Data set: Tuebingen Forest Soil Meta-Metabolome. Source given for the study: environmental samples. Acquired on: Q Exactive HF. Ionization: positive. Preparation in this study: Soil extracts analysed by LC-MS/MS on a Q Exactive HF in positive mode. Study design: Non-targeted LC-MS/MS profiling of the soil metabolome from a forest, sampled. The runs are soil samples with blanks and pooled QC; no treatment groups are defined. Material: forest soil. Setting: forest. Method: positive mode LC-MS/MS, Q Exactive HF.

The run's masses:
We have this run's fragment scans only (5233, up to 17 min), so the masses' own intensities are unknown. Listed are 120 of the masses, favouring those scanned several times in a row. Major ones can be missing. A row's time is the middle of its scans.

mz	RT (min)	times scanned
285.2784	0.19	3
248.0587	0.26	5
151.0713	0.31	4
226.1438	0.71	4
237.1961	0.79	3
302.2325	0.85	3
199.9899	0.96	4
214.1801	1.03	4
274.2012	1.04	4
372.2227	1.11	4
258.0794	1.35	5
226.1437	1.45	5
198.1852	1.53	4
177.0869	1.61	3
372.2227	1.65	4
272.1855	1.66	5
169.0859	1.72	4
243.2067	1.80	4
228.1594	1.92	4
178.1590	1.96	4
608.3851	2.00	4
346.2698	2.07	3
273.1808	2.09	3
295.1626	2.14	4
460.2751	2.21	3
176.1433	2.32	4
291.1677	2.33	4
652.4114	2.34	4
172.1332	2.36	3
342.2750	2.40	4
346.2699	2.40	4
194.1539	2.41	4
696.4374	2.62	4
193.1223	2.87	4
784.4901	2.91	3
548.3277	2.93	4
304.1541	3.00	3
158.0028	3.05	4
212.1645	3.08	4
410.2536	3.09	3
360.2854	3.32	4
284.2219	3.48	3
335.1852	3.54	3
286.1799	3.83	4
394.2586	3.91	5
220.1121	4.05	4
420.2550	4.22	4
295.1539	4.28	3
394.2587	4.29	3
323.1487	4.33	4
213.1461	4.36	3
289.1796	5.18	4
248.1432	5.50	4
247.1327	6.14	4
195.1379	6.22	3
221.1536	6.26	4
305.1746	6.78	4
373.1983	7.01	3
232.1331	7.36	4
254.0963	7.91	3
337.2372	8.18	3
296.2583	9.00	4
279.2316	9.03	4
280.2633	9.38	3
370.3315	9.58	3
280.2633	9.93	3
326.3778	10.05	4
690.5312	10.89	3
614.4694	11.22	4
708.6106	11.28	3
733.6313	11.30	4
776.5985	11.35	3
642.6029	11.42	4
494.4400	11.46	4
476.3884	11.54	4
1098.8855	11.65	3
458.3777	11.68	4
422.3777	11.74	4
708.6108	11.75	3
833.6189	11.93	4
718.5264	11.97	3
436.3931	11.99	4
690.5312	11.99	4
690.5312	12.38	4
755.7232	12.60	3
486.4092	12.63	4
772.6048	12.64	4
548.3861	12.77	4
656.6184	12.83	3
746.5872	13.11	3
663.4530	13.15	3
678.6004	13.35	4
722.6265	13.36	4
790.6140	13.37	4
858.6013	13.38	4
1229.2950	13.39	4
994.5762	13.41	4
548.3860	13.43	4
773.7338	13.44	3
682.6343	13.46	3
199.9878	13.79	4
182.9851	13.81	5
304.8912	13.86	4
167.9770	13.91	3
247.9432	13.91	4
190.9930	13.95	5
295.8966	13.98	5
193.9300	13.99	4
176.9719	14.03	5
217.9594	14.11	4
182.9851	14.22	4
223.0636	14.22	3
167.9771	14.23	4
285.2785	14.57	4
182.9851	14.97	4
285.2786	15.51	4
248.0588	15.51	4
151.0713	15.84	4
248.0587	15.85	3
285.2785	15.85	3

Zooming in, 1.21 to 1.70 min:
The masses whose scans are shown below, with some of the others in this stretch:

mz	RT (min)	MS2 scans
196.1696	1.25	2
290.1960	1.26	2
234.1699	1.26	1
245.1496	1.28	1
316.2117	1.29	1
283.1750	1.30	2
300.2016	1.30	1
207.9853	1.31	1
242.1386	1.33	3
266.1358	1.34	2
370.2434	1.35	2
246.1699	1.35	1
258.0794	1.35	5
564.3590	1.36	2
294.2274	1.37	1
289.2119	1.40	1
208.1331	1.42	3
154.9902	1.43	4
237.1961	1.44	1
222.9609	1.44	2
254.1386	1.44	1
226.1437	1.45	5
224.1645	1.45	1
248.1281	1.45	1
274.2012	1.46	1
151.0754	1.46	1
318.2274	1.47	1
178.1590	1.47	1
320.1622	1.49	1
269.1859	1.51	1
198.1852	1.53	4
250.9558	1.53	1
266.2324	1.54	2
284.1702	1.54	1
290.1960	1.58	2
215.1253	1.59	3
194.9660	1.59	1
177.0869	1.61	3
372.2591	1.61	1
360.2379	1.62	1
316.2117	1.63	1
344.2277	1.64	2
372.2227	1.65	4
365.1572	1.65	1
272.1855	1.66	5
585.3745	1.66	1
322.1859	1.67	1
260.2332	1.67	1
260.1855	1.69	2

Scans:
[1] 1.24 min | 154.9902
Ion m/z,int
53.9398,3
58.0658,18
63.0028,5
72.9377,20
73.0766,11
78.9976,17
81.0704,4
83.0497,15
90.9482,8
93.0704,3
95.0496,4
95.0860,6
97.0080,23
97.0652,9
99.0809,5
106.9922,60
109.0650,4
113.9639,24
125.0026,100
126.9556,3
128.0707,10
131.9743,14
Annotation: Likely iron adduct ion: FeC4H7N2O+. A better scan would help confirm this. (p = 0.89)

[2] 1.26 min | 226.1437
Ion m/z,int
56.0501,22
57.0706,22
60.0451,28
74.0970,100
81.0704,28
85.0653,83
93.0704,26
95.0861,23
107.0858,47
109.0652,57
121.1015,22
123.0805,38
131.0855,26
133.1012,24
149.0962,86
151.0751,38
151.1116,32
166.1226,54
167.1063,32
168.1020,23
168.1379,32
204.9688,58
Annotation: Ion formula probably C12H20NO3+. (p = 0.90).
Peak assignments: 56.0501: C3H6N+ loss of C9H14O3; 57.0706: C4H9+ loss of C8H11NO3; 60.0451: C2H6NO+ loss of C10H14O2; 74.0970: C4H12N+ loss of C8H8O3; 81.0704: C6H9+ loss of C6H11NO3; 85.0653: C5H9O+ loss of C7H11NO2; 93.0704: C7H9+ loss of C5H11NO3; 95.0861: C7H11+ loss of C5H9NO3; 107.0858: C8H11+ loss of C4H9NO3; 109.0652: C7H9O+ loss of C5H11NO2; 123.0805: C8H11O+ loss of C4H9NO2; 149.0962: C10H13O+ loss of C2H7NO2; 151.0751: C9H11O2+ loss of C3H9NO; 151.1116: C10H15O+ loss of C2H5NO2; 166.1226: C10H16NO+ loss of C2H4O2; 167.1063: C10H15O2+ loss of C2H5NO; 168.1020: C9H14NO2+ loss of C3H6O; 168.1379: C10H18NO+ loss of C2H2O2

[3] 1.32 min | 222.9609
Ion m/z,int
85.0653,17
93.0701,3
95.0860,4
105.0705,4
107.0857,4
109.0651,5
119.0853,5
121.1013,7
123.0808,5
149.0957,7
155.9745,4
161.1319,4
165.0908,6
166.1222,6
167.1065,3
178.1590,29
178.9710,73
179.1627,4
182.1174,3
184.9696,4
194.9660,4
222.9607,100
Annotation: Reads as inorganic or metal-containing ion. A better scan would help confirm this. (p = 0.78)

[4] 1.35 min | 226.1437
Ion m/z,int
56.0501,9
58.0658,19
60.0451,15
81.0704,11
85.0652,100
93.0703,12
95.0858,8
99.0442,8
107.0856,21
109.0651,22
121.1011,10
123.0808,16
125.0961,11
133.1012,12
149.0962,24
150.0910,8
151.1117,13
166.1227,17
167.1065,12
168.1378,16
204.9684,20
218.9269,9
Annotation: Ion formula probably C12H20NO3+. (p = 0.90).
Peak assignments: 56.0501: C3H6N+ loss of C9H14O3; 58.0658: C3H8N+ loss of C9H12O3; 60.0451: C2H6NO+ loss of C10H14O2; 81.0704: C6H9+ loss of C6H11NO3; 85.0652: C5H9O+ loss of C7H11NO2; 93.0703: C7H9+ loss of C5H11NO3; 95.0858: C7H11+ loss of C5H9NO3; 99.0442: C5H7O2+ loss of C7H13NO; 107.0856: C8H11+ loss of C4H9NO3; 109.0651: C7H9O+ loss of C5H11NO2; 123.0808: C8H11O+ loss of C4H9NO2; 125.0961: C8H13O+ loss of C4H7NO2; 149.0962: C10H13O+ loss of C2H7NO2; 150.0910: C9H12NO+ loss of C3H8O2; 151.1117: C10H15O+ loss of C2H5NO2; 166.1227: C10H16NO+ loss of C2H4O2; 167.1065: C10H15O2+ loss of C2H5NO; 168.1378: C10H18NO+ loss of C2H2O2

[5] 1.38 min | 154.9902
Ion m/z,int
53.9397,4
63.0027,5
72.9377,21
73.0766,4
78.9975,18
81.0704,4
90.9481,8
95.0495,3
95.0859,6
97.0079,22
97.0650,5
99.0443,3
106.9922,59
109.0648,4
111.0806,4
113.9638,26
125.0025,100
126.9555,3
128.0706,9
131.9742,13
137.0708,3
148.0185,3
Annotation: Likely iron adduct ion: FeC4H7N2O+. A better scan would help confirm this. (p = 0.89)

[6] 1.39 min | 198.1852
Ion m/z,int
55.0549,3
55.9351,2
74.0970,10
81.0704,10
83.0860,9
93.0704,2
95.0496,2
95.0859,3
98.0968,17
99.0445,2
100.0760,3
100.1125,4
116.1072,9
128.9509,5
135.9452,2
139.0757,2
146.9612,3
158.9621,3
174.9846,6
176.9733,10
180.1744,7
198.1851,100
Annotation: Likely formula C12H23NO ([M+H]+, ion C12H24NO+). (p = 0.97).
Possible structures for C12H23NO [M+H]+ (probability): 2-(cyclohexylamino)cyclohexan-1-ol, OC1CCCCC1NC1CCCCC1 10%; none of these 90%
Peak assignments: 55.0549: C4H7+ loss of C8H17NO; 74.0970: C4H12N+ loss of C8H12O; 81.0704: C6H9+ loss of C6H15NO; 83.0860: C6H11+ loss of C6H13NO; 93.0704: C7H9+; 95.0496: C6H7O+; 95.0859: C7H11+ loss of C5H13NO; 98.0968: C6H12N+ loss of C6H12O; 100.0760: C5H10NO+ loss of C7H14; 100.1125: C6H14N+ loss of C6H10O; 116.1072: C6H14NO+ loss of C6H10; 180.1744: C12H22N+ loss of H2O; 198.1851: C12H24NO+ (precursor)

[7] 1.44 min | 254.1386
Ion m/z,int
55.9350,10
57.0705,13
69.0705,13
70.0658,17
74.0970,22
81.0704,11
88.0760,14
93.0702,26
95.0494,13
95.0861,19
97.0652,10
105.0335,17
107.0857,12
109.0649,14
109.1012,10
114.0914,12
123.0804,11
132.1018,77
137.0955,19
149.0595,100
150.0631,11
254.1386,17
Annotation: Likely formula C13H19NO4 ([M+H]+, ion C13H20NO4+). (p = 0.95). Class: Benzene and substituted derivatives.
Possible structures for C13H19NO4 [M+H]+ (probability): 2-[bis(2-hydroxyethyl)amino]ethyl benzoate, O=C(OCCN(CCO)CCO)c1ccccc1 (in silico) 10%; none of these 90%
Peak assignments: 57.0705: C4H9+ loss of C9H11NO4; 69.0705: C5H9+ loss of C8H11NO4; 70.0658: C4H8N+ loss of C9H12O4; 74.0970: C4H12N+ loss of C9H8O4; 81.0704: C6H9+ loss of C7H11NO4; 88.0760: C4H10NO+ loss of C9H10O3; 93.0702: C7H9+ loss of C6H11NO4; 95.0494: C6H7O+ loss of C7H13NO3; 95.0861: C7H11+ loss of C6H9NO4; 97.0652: C6H9O+ loss of C7H11NO3; 105.0335: C7H5O+ loss of C6H15NO3; 107.0857: C8H11+ loss of C5H9NO4; 109.0649: C7H9O+ loss of C6H11NO3; 109.1012: C8H13+ loss of C5H7NO4; 114.0914: C6H12NO+ loss of C7H8O3; 123.0804: C8H11O+ loss of C5H9NO3; 132.1018: C6H14NO2+ loss of C7H6O2; 137.0955: C9H13O+ loss of C4H7NO3; 149.0595: C9H9O2+ loss of C4H11NO2; 254.1386: C13H20NO4+ (precursor)

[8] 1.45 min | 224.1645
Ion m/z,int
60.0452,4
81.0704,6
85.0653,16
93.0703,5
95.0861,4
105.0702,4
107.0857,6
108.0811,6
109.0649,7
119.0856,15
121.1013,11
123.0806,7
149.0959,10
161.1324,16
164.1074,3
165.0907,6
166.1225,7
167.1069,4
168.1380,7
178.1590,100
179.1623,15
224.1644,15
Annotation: Likely formula C13H21NO2 ([M+H]+, ion C13H22NO2+). (p = 0.91).
Peak assignments: 60.0452: C2H6NO+ loss of C11H16O; 81.0704: C6H9+ loss of C7H13NO2; 85.0653: C5H9O+ loss of C8H13NO; 93.0703: C7H9+ loss of C6H13NO2; 95.0861: C7H11+ loss of C6H11NO2; 105.0702: C8H9+ loss of C5H13NO2; 107.0857: C8H11+ loss of C5H11NO2; 108.0811: C7H10N+ loss of C6H12O2; 109.0649: C7H9O+ loss of C6H13NO; 119.0856: C9H11+ loss of C4H11NO2; 123.0806: C8H11O+ loss of C5H11NO; 149.0959: C10H13O+ loss of C3H9NO; 161.1324: C12H17+ loss of CH5NO2; 165.0907: C10H13O2+ loss of C3H9N; 166.1225: C10H16NO+ loss of C3H6O; 167.1069: C10H15O2+ loss of C3H7N; 168.1380: C10H18NO+ loss of C3H4O; 178.1590: C12H20N+ loss of CH2O2; 224.1644: C13H22NO2+ (precursor)

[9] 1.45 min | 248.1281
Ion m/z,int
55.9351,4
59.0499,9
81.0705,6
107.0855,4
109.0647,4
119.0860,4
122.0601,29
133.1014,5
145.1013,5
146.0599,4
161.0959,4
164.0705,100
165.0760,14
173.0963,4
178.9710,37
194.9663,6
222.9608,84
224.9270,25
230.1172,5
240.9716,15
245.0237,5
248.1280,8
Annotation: Likely formula C14H17NO3 ([M+H]+, ion C14H18NO3+). Much of the strong signal is not assigned to this ion.

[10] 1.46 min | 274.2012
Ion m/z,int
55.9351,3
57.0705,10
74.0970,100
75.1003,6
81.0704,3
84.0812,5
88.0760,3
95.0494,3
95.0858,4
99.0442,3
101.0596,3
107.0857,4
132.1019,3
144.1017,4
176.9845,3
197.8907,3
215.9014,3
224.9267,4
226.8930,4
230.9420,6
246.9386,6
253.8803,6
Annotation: Ion formula C14H28NO4+; adduct and structure open. (p = 0.96).
Peak assignments: 57.0705: C4H9+; 95.0858: C7H11+ loss of C7H17NO4

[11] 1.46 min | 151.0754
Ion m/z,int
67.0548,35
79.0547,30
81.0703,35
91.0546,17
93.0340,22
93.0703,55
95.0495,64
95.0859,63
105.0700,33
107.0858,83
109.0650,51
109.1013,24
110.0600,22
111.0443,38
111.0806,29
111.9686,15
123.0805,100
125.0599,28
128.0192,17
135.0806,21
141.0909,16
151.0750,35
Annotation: Ion formula C9H11O2+; adduct and structure open. (p = 1.00).
Peak assignments: 67.0548: C5H7+ loss of C4H4O2; 79.0547: C6H7+ loss of C3H4O2; 81.0703: C6H9+ loss of C3H2O2; 91.0546: C7H7+ loss of C2H4O2; 93.0340: C6H5O+ loss of C3H6O; 93.0703: C7H9+ loss of C2H2O2; 95.0495: C6H7O+ loss of C3H4O; 95.0859: C7H11+ loss of C2O2; 105.0700: C8H9+ loss of CH2O2; 107.0858: C8H11+ loss of CO2; 109.0650: C7H9O+ loss of C2H2O; 111.0443: C6H7O2+ loss of C3H4; 123.0805: C8H11O+ loss of CO; 125.0599: C7H9O2+ loss of C2H2; 151.0750: C9H11O2+ (precursor)

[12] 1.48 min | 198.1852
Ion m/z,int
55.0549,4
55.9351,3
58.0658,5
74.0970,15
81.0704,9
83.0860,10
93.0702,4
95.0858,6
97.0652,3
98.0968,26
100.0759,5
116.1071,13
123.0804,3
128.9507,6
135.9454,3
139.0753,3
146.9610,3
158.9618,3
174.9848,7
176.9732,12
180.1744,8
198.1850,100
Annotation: Likely formula C12H23NO ([M+H]+, ion C12H24NO+). (p = 0.97).
Possible structures for C12H23NO [M+H]+ (probability): 2-(cyclohexylamino)cyclohexan-1-ol, OC1CCCCC1NC1CCCCC1 10%; none of these 90%
Peak assignments: 55.0549: C4H7+ loss of C8H17NO; 58.0658: C3H8N+ loss of C9H16O; 74.0970: C4H12N+ loss of C8H12O; 81.0704: C6H9+ loss of C6H15NO; 83.0860: C6H11+ loss of C6H13NO; 93.0702: C7H9+; 95.0858: C7H11+ loss of C5H13NO; 97.0652: C6H9O+ loss of C6H15N; 98.0968: C6H12N+ loss of C6H12O; 100.0759: C5H10NO+ loss of C7H14; 116.1071: C6H14NO+ loss of C6H10; 180.1744: C12H22N+ loss of H2O; 198.1850: C12H24NO+ (precursor)

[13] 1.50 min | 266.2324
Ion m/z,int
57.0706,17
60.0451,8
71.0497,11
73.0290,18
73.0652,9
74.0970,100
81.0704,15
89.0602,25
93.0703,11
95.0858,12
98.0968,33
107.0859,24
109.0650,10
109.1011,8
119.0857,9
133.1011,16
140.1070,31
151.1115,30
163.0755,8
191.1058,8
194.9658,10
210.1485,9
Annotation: Fragments with one fitting formula: 74.0970 C4H12N+.

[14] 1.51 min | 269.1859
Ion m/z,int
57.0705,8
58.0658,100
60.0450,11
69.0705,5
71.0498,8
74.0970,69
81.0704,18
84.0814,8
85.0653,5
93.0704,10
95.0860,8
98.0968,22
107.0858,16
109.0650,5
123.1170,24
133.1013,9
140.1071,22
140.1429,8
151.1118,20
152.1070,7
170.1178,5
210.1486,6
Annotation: Ion formula C14H25N2O3+; adduct and structure open. This ion alone may not settle the call. (p = 0.98).
Peak assignments: 57.0705: C4H9+; 58.0658: C3H8N+; 60.0450: C2H6NO+; 69.0705: C5H9+; 71.0498: C4H7O+ loss of C10H18N2O2; 74.0970: C4H12N+ loss of C10H13NO3; 81.0704: C6H9+ loss of C8H16N2O3; 84.0814: C5H10N+ loss of C9H15NO3; 85.0653: C5H9O+ loss of C9H16N2O2; 93.0704: C7H9+ loss of C7H16N2O3; 95.0860: C7H11+ loss of C7H14N2O3; 98.0968: C6H12N+ loss of C8H13NO3; 107.0858: C8H11+ loss of C6H14N2O3; 109.0650: C7H9O+ loss of C7H16N2O2; 123.1170: C9H15+ loss of C5H10N2O3; 140.1071: C8H14NO+ loss of C6H11NO2; 140.1429: C9H18N+ loss of C5H7NO3; 151.1118: C10H15O+ loss of C4H10N2O2; 152.1070: C9H14NO+ loss of C5H11NO2; 170.1178: C9H16NO2+ loss of C5H9NO; 210.1486: C12H20NO2+ loss of C2H5NO

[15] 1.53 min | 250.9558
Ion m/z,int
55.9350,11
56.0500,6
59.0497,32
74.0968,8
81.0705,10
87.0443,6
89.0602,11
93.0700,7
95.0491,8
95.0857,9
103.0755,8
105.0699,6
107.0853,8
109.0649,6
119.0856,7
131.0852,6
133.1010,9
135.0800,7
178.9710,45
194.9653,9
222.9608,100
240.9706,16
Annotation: Reads as inorganic or metal-containing ion. A better scan would help confirm this. (p = 0.78)

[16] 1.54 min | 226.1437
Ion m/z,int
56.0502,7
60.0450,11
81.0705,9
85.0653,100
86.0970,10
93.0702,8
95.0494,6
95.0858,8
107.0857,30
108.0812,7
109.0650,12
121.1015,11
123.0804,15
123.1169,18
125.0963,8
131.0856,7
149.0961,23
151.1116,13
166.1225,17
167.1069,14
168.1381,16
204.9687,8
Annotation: Ion formula probably C12H20NO3+. (p = 0.90).
Peak assignments: 56.0502: C3H6N+ loss of C9H14O3; 60.0450: C2H6NO+ loss of C10H14O2; 81.0705: C6H9+ loss of C6H11NO3; 85.0653: C5H9O+ loss of C7H11NO2; 86.0970: C5H12N+ loss of C7H8O3; 93.0702: C7H9+ loss of C5H11NO3; 95.0494: C6H7O+ loss of C6H13NO2; 95.0858: C7H11+ loss of C5H9NO3; 107.0857: C8H11+ loss of C4H9NO3; 108.0812: C7H10N+ loss of C5H10O3; 109.0650: C7H9O+ loss of C5H11NO2; 123.0804: C8H11O+ loss of C4H9NO2; 123.1169: C9H15+ loss of C3H5NO3; 125.0963: C8H13O+ loss of C4H7NO2; 149.0961: C10H13O+ loss of C2H7NO2; 151.1116: C10H15O+ loss of C2H5NO2; 166.1225: C10H16NO+ loss of C2H4O2; 167.1069: C10H15O2+ loss of C2H5NO; 168.1381: C10H18NO+ loss of C2H2O2

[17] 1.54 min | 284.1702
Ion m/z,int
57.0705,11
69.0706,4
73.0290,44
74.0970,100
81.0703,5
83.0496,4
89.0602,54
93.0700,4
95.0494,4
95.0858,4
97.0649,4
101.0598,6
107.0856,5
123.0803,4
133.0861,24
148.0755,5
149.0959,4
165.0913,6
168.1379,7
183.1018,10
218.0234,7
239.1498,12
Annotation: Ion formula probably C11H26NO7+. (p = 0.60).
Peak assignments: 57.0705: C4H9+; 69.0706: C5H9+; 73.0290: C3H5O2+; 74.0970: C4H12N+; 81.0703: C6H9+; 89.0602: C4H9O2+ loss of C7H17NO5; 97.0649: C6H9O+; 101.0598: C5H9O2+; 107.0856: C8H11+; 123.0803: C8H11O+; 148.0755: C9H10NO+; 165.0913: C10H13O2+; 168.1379: C10H18NO+; 183.1018: C10H15O3+; 239.1498: C10H23O6+ loss of CH3NO

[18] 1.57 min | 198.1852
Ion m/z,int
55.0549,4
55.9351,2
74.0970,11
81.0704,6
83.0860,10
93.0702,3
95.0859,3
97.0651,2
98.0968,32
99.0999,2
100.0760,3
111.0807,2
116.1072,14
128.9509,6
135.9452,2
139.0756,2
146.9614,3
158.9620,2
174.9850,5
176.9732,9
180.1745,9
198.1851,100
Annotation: Ion formula C12H24NO+; adduct and structure open. (p = 1.00).
Peak assignments: 55.0549: C4H7+ loss of C8H17NO; 74.0970: C4H12N+ loss of C8H12O; 81.0704: C6H9+ loss of C6H15NO; 83.0860: C6H11+ loss of C6H13NO; 93.0702: C7H9+; 95.0859: C7H11+ loss of C5H13NO; 97.0651: C6H9O+ loss of C6H15N; 98.0968: C6H12N+ loss of C6H12O; 100.0760: C5H10NO+ loss of C7H14; 111.0807: C7H11O+ loss of C5H13N; 116.1072: C6H14NO+ loss of C6H10; 180.1745: C12H22N+ loss of H2O; 198.1851: C12H24NO+ (precursor)

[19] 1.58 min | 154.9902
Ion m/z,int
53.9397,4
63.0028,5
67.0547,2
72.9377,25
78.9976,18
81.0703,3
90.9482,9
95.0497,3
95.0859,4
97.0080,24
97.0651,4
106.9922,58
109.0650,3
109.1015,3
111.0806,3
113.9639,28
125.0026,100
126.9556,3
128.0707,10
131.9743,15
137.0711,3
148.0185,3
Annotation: Likely iron adduct ion: FeC4H7N2O+. A better scan would help confirm this. (p = 0.89)

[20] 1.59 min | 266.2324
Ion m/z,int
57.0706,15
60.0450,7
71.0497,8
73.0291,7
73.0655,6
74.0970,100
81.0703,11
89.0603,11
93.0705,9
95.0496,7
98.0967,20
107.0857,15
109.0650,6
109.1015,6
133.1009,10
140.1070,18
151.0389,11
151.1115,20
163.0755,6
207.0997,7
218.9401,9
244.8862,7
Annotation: Fragments with one fitting formula: 74.0970 C4H12N+.

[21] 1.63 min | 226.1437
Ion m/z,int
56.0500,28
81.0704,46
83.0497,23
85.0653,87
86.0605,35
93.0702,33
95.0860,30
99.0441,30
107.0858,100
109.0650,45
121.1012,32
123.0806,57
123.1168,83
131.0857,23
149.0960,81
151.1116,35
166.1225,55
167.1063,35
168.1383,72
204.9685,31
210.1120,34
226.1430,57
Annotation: Ion formula probably C12H20NO3+. (p = 0.90).
Peak assignments: 56.0500: C3H6N+ loss of C9H14O3; 81.0704: C6H9+ loss of C6H11NO3; 83.0497: C5H7O+ loss of C7H13NO2; 85.0653: C5H9O+ loss of C7H11NO2; 86.0605: C4H8NO+ loss of C8H12O2; 93.0702: C7H9+ loss of C5H11NO3; 95.0860: C7H11+ loss of C5H9NO3; 99.0441: C5H7O2+ loss of C7H13NO; 107.0858: C8H11+ loss of C4H9NO3; 109.0650: C7H9O+ loss of C5H11NO2; 123.0806: C8H11O+ loss of C4H9NO2; 123.1168: C9H15+ loss of C3H5NO3; 149.0960: C10H13O+ loss of C2H7NO2; 151.1116: C10H15O+ loss of C2H5NO2; 166.1225: C10H16NO+ loss of C2H4O2; 167.1063: C10H15O2+ loss of C2H5NO; 168.1383: C10H18NO+ loss of C2H2O2; 210.1120: C11H16NO3+ loss of CH4; 226.1430: C12H20NO3+ (precursor)

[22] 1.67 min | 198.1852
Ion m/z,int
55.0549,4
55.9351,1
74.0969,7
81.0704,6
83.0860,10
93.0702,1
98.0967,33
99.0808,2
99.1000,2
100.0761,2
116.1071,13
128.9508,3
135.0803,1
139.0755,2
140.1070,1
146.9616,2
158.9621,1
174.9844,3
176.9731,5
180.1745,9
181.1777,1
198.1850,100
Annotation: Likely formula C12H23NO ([M+H]+, ion C12H24NO+). (p = 0.98).
Possible structures for C12H23NO [M+H]+ (probability): 2-(cyclohexylamino)cyclohexan-1-ol, OC1CCCCC1NC1CCCCC1 10%; none of these 90%
Peak assignments: 55.0549: C4H7+ loss of C8H17NO; 74.0969: C4H12N+ loss of C8H12O; 81.0704: C6H9+ loss of C6H15NO; 83.0860: C6H11+ loss of C6H13NO; 93.0702: C7H9+; 98.0967: C6H12N+ loss of C6H12O; 99.0808: C6H11O+ loss of C6H13N; 100.0761: C5H10NO+ loss of C7H14; 116.1071: C6H14NO+ loss of C6H10; 140.1070: C8H14NO+ loss of C4H10; 180.1745: C12H22N+ loss of H2O; 198.1850: C12H24NO+ (precursor)

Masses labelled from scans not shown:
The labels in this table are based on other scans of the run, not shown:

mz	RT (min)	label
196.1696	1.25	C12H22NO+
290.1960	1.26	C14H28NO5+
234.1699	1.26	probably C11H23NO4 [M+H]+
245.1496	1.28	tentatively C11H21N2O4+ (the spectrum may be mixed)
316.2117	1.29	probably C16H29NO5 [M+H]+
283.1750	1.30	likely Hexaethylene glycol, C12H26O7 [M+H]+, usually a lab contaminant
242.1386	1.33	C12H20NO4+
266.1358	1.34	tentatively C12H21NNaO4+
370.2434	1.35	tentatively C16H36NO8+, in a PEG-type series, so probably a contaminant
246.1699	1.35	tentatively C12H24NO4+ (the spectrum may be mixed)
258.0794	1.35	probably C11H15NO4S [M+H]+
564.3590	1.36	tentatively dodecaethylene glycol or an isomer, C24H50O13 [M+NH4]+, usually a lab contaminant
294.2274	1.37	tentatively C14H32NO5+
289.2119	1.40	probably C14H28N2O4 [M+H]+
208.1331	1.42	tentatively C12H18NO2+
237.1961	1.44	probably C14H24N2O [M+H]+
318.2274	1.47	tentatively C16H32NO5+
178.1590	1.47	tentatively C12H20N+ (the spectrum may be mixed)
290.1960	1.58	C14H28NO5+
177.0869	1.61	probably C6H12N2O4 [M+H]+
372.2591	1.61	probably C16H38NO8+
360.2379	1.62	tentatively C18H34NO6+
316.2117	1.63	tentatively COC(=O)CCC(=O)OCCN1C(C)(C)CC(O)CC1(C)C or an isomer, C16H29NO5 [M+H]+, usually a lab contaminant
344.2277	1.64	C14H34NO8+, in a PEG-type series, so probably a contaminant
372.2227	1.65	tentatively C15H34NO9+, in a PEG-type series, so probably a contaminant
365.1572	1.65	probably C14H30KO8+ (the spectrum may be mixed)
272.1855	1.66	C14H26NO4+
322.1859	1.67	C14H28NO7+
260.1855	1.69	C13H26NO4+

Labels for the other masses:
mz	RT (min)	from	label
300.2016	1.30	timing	probably [M+NH4]+ of the molecule that gives 283.1750 (likely Hexaethylene glycol), usually a lab contaminant
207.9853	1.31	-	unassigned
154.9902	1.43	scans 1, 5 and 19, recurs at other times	probably an iron adduct ion (perhaps background, or a peak's tail)
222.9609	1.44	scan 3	probably an inorganic or metal-containing ion
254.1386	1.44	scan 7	probably C13H19NO4 [M+H]+
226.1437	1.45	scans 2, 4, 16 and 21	tentatively C12H20NO3+
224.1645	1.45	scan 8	probably C13H21NO2 [M+H]+
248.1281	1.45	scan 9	probably C14H17NO3 [M+H]+ (the spectrum may be mixed)
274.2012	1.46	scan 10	C14H28NO4+
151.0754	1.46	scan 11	C9H11O2+
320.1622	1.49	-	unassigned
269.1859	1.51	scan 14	probably C14H25N2O3+
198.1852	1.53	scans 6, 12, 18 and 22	probably C12H23NO [M+H]+
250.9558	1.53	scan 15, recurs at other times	probably an inorganic or metal-containing ion (perhaps background, or a peak's tail)
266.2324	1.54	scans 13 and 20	unassigned
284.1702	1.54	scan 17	tentatively C11H26NO7+
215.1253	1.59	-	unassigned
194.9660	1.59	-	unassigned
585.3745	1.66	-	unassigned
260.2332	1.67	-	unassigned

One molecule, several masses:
- At 1.30 min, 2 masses probably come from one molecule, likely Hexaethylene glycol (C12H26O7), usually a lab contaminant: 283.1750 [M+H]+ and 300.2016 [M+NH4]+.